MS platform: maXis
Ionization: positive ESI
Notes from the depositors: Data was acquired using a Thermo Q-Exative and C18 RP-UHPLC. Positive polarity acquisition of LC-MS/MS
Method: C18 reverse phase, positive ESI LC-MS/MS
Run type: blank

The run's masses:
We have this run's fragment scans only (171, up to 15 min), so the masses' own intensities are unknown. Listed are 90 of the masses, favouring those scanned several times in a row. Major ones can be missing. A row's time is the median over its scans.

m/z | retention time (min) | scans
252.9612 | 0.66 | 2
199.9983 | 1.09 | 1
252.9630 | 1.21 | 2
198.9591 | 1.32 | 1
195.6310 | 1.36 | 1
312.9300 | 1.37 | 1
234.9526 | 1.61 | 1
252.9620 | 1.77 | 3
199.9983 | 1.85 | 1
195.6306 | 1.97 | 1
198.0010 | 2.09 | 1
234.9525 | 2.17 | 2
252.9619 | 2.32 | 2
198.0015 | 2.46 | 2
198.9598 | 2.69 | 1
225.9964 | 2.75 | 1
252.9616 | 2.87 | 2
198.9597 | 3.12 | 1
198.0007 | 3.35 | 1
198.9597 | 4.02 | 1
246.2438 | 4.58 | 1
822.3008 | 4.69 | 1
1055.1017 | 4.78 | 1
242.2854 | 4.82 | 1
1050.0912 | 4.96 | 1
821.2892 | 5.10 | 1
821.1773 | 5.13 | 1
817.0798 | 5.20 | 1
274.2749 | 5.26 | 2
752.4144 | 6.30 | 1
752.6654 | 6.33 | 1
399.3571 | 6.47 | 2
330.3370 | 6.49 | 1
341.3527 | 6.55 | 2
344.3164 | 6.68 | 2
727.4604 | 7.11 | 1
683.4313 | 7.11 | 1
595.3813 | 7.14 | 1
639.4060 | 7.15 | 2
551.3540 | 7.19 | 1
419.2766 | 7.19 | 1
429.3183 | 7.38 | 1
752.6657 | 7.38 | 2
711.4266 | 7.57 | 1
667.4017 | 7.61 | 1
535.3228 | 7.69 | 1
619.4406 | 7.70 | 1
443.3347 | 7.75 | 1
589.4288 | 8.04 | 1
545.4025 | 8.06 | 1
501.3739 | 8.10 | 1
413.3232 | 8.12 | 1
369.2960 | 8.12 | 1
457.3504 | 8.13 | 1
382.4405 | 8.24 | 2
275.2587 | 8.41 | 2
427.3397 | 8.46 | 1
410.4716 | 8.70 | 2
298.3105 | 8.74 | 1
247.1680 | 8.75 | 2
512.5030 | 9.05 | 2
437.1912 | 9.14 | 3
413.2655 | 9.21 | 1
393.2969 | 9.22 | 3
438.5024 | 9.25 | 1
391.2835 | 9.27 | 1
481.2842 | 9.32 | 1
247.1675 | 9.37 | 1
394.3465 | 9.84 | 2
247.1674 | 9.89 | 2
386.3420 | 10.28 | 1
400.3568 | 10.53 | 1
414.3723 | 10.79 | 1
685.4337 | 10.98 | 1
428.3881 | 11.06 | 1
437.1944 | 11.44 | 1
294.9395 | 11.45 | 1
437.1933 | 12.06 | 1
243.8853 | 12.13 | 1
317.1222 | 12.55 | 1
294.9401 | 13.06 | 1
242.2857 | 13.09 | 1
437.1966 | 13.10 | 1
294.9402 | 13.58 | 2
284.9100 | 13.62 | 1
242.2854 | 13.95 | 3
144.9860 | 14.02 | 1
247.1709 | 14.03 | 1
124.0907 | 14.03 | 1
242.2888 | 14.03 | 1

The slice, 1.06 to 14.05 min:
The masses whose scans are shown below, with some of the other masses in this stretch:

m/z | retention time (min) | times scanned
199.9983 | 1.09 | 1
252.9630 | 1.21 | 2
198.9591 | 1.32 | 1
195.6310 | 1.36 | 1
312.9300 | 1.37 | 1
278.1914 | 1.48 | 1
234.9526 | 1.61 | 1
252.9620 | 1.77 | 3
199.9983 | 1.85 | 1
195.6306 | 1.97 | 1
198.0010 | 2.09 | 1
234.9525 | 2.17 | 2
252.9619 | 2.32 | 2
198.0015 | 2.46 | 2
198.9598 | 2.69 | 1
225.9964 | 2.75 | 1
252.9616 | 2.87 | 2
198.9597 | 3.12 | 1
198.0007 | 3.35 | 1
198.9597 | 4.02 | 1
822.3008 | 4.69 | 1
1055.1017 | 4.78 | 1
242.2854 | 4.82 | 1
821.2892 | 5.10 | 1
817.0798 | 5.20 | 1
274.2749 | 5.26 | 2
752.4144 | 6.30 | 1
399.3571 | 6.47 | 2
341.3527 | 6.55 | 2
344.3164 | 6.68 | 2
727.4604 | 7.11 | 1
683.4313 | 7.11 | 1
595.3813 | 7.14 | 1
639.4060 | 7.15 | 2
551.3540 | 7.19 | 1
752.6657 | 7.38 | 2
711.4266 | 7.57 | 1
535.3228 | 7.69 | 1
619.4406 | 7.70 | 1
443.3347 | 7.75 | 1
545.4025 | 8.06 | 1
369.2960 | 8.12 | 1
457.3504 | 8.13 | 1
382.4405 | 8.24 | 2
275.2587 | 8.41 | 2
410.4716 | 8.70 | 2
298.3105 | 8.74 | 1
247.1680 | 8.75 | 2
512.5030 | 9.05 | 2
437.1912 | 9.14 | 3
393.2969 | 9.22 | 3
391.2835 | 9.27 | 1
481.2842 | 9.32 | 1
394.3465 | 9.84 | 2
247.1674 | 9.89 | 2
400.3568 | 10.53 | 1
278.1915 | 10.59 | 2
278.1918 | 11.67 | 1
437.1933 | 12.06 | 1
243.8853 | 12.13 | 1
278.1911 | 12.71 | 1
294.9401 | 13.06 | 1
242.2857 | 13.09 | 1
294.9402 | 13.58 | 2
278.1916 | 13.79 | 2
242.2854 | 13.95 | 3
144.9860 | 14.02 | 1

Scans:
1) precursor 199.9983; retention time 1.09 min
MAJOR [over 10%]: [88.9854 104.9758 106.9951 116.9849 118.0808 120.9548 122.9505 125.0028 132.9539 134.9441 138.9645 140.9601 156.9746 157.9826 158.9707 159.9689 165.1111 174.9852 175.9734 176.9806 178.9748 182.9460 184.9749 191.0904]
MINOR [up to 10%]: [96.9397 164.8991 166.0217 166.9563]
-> Reads as inorganic or metal-containing ion. Confidence 0.65.

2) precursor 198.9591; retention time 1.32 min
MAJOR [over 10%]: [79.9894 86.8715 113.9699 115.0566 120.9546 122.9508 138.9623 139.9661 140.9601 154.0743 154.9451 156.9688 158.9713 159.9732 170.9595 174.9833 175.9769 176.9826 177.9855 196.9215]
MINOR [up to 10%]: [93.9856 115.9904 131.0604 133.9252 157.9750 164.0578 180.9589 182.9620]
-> Reads as inorganic or metal-containing ion. Confidence 0.65.

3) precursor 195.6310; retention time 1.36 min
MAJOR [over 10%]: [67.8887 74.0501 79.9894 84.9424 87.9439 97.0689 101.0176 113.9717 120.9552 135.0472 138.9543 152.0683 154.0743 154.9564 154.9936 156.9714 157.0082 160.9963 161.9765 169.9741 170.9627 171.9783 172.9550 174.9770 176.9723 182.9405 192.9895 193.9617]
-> Reads as inorganic or metal-containing ion. Confidence 0.65.

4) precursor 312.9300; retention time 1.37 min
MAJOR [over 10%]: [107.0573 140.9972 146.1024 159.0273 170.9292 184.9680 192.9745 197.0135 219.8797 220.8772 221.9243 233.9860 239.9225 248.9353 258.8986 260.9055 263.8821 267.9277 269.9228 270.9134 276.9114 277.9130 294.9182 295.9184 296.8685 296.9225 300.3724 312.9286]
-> Reads as inorganic or metal-containing ion. Confidence 0.65.

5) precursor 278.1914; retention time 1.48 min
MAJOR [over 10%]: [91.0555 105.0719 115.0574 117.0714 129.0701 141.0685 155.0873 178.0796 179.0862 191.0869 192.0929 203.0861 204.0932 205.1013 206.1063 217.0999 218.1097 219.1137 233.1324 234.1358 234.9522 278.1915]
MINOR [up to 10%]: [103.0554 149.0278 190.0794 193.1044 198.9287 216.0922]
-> Ion formula C20H24N+; adduct and structure open. A better scan would help confirm this. Confidence 0.98.
Fragment ions: 91.0555 C7H7+; 103.0554 C8H7+; 117.0714 C9H9+; 129.0701 C10H9+; 155.0873 C12H11+; 178.0796 C14H10+•; 179.0862 C14H11+; 191.0869 C15H11+; 218.1097 C17H14+•; 278.1915 precursor

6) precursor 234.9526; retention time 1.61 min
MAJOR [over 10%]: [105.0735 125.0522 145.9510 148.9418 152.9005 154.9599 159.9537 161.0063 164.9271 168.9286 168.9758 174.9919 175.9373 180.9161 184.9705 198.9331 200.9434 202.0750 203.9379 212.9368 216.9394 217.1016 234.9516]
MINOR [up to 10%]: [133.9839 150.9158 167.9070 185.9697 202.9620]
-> Reads as inorganic or metal-containing ion. Confidence 0.65.

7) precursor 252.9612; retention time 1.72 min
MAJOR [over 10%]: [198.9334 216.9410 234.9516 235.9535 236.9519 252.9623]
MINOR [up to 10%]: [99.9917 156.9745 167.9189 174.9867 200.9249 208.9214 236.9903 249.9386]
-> Reads as inorganic or metal-containing ion. Confidence 0.80.

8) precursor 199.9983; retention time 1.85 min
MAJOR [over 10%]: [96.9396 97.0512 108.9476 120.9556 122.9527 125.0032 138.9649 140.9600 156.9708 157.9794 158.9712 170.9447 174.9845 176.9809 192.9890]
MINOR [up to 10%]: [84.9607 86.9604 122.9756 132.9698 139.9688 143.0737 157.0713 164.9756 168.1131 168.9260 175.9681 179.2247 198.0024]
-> Reads as inorganic or metal-containing ion. Confidence 0.65.

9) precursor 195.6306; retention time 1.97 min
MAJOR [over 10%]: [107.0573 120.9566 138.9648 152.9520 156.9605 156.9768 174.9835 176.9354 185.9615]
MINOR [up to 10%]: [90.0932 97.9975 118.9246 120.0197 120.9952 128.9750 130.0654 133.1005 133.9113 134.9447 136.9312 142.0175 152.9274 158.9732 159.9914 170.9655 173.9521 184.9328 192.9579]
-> Reads as inorganic or metal-containing ion. Confidence 0.65.

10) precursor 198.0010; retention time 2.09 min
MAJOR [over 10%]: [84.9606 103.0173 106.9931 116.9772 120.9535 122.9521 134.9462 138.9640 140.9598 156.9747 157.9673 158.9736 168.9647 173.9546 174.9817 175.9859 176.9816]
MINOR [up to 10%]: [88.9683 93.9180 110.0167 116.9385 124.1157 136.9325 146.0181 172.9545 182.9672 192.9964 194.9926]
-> Reads as inorganic or metal-containing ion. Confidence 0.65.

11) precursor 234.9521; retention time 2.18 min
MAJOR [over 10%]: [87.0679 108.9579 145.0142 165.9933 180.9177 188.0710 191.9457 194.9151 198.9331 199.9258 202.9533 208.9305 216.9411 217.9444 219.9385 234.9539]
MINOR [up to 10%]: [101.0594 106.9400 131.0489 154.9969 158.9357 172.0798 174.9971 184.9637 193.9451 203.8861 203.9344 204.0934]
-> Reads as inorganic or metal-containing ion. Confidence 0.65.

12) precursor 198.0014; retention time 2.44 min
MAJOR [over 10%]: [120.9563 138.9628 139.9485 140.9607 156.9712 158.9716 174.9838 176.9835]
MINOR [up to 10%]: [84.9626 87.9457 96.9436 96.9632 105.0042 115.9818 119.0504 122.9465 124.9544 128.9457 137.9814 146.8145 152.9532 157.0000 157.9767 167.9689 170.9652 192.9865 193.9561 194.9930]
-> Reads as inorganic or metal-containing ion. Confidence 0.65.

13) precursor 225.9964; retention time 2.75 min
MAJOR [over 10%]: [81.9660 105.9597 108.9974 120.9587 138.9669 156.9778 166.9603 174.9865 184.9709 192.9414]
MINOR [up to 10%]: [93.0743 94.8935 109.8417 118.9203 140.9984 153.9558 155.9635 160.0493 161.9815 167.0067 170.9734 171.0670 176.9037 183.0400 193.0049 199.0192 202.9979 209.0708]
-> Reads as inorganic or metal-containing ion. Confidence 0.65.

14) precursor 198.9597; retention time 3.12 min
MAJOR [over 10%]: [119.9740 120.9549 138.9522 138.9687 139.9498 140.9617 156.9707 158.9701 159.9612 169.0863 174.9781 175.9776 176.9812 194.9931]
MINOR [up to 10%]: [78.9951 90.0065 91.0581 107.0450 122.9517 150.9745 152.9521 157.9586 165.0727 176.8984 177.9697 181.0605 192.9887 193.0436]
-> Reads as inorganic or metal-containing ion. Confidence 0.65.

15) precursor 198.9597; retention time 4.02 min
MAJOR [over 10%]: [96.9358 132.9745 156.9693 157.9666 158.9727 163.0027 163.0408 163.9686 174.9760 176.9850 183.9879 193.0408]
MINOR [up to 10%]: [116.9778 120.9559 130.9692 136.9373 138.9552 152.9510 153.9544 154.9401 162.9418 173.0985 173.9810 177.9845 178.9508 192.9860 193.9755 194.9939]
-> Reads as inorganic or metal-containing ion. Confidence 0.65.

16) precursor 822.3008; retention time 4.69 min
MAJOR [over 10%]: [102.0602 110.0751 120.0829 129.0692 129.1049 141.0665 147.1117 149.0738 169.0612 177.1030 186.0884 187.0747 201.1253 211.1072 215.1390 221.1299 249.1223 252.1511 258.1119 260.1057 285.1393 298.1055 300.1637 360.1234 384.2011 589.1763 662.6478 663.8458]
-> By mass alone: 141.0665 C6H9N2O2+. No formula scored well. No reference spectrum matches.

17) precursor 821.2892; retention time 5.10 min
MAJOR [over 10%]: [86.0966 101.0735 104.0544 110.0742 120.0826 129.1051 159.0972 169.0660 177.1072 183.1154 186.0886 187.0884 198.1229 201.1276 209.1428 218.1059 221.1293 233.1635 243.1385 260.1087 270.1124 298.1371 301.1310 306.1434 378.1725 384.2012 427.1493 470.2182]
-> By mass alone: 86.0966 C5H12N+. Possible markers: 86.0966 (leucine or isoleucine immonium). No formula scored well. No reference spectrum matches.

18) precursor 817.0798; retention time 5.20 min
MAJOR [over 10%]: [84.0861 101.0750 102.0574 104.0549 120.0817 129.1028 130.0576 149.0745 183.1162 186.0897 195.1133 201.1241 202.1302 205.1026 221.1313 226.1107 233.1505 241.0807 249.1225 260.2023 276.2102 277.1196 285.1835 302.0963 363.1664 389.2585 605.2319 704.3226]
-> By mass alone: 129.1028 C6H13N2O+, 120.0817 C8H10N+. Possible markers: 120.0817 (phenylalanine immonium). No formula scored well. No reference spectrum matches.

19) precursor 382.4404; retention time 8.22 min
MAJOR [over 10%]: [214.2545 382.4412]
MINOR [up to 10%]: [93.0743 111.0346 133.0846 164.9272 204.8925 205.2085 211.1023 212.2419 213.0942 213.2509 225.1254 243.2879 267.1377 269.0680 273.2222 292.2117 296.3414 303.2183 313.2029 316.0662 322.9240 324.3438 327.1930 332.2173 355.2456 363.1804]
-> Tentative composition C26H56N+. A better scan would help confirm this.

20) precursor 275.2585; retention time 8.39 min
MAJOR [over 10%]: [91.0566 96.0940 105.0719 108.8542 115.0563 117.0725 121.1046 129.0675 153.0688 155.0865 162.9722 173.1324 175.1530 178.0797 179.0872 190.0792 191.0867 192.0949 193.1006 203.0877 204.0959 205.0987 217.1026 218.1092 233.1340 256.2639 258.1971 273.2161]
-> No formula scored well. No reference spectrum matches.

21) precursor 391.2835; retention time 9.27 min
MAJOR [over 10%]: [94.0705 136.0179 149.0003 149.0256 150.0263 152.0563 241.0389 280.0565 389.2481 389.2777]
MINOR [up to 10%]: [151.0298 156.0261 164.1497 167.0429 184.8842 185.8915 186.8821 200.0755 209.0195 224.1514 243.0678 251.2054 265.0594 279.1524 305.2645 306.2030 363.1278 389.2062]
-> Tentative composition C22H40NaO4+. A better scan would help confirm this. Much of the strong signal is not assigned to this ion.

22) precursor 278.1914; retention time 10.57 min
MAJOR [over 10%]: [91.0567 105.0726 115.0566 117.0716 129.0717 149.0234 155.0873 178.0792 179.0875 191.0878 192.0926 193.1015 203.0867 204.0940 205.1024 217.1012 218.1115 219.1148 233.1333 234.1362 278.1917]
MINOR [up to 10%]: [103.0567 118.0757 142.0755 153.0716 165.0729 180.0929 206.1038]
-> Ion formula C20H24N+; adduct and structure open. A better scan would help confirm this.

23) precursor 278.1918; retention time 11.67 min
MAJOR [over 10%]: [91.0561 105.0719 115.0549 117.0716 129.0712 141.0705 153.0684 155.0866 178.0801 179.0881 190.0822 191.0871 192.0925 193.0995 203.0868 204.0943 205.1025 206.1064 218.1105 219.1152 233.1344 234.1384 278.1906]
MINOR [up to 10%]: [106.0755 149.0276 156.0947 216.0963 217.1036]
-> Ion formula C20H24N+; adduct and structure open. A better scan would help confirm this. Confidence 0.90.
Fragment ions: 115.0549 C9H7+; 117.0716 C9H9+; 129.0712 C10H9+; 141.0705 C11H9+; 155.0866 C12H11+; 191.0871 C15H11+; 204.0943 C16H12+•; 205.1025 C16H13+; 218.1105 C17H14+•; 233.1344 C18H17+; 278.1906 precursor

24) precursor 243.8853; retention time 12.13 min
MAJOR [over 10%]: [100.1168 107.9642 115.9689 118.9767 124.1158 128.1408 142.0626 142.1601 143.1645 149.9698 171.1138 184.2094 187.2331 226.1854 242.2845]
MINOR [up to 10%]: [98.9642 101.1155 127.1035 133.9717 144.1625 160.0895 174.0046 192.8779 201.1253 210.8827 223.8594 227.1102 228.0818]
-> No formula scored well. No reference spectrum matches.

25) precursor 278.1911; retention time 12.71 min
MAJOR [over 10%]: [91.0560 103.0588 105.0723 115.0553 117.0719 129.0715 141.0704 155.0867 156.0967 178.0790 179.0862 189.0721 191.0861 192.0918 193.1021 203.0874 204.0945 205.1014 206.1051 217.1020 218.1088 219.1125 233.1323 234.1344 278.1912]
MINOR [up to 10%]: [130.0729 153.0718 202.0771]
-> Ion formula C20H24N+; adduct and structure open. A better scan would help confirm this.

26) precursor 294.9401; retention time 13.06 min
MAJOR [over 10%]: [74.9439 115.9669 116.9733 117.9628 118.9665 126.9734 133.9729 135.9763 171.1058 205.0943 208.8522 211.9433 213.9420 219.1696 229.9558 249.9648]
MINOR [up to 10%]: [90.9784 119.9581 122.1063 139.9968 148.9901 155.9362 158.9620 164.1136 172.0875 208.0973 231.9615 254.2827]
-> Reads as salt cluster ion. Confidence 0.65.

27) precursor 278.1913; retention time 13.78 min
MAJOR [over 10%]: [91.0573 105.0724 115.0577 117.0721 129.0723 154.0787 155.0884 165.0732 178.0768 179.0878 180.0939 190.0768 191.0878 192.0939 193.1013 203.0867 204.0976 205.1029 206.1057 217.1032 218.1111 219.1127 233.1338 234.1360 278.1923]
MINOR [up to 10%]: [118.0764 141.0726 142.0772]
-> Ion formula C20H24N+; adduct and structure open. A better scan would help confirm this. Much of the strong signal is not assigned to this ion.

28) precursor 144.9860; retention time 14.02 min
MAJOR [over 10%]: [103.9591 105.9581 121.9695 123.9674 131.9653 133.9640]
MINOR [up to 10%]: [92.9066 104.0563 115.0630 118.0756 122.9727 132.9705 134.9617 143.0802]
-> Reads as inorganic or metal-containing ion. Confidence 0.80.

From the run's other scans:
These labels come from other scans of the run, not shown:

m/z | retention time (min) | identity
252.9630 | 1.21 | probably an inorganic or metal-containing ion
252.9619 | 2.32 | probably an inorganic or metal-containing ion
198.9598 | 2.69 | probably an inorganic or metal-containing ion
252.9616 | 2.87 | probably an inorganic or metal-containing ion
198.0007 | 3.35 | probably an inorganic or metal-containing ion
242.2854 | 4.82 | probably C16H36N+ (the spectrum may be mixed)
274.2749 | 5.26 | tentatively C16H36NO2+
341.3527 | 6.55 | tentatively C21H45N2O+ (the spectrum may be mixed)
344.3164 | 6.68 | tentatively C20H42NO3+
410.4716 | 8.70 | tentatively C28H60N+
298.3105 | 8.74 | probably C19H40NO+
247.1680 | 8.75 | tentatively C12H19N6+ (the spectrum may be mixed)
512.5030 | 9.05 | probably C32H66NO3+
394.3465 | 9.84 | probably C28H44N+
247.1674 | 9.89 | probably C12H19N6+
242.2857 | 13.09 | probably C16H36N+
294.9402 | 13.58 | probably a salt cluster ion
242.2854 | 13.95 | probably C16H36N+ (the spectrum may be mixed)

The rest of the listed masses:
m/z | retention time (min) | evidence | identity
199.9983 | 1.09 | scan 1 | probably an inorganic or metal-containing ion
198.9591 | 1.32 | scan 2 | probably an inorganic or metal-containing ion
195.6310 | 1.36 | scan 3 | probably an inorganic or metal-containing ion
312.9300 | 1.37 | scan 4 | probably an inorganic or metal-containing ion
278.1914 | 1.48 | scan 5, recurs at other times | probably C20H24N+ (perhaps background, or a peak's tail)
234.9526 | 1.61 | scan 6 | probably an inorganic or metal-containing ion
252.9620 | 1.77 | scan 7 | probably an inorganic or metal-containing ion
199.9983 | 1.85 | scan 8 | probably an inorganic or metal-containing ion
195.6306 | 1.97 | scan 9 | probably an inorganic or metal-containing ion
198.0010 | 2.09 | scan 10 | probably an inorganic or metal-containing ion
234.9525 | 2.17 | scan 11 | probably an inorganic or metal-containing ion
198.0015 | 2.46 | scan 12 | probably an inorganic or metal-containing ion
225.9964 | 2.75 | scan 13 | probably an inorganic or metal-containing ion
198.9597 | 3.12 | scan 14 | probably an inorganic or metal-containing ion
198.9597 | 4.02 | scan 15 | probably an inorganic or metal-containing ion
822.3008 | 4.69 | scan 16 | unlabelled
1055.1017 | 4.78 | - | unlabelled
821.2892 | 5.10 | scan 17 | unlabelled
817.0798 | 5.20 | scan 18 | unlabelled
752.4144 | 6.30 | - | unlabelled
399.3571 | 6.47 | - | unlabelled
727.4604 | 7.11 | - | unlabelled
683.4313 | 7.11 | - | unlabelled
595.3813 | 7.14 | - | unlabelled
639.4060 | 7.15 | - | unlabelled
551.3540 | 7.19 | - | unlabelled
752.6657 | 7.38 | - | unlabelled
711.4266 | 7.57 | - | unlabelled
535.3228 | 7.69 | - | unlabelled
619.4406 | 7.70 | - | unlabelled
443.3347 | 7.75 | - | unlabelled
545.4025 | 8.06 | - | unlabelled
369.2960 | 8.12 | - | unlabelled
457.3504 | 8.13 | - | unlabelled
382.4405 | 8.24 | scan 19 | tentatively C26H56N+
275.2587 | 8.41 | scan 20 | unlabelled
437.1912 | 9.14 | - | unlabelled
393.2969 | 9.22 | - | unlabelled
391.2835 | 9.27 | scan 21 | tentatively C22H40NaO4+ (the spectrum may be mixed)
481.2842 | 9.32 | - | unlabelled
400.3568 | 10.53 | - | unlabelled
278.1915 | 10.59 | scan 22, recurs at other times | probably C20H24N+ (perhaps background, or a peak's tail)
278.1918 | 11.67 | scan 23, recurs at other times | probably C20H24N+ (perhaps background, or a peak's tail)
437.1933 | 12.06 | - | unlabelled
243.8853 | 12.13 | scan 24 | unlabelled
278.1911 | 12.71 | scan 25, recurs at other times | probably C20H24N+ (perhaps background, or a peak's tail)
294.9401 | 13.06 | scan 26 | probably a salt cluster ion
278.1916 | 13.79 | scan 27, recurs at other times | probably C20H24N+ (the spectrum may be mixed) (perhaps background, or a peak's tail)
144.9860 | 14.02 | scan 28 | probably an inorganic or metal-containing ion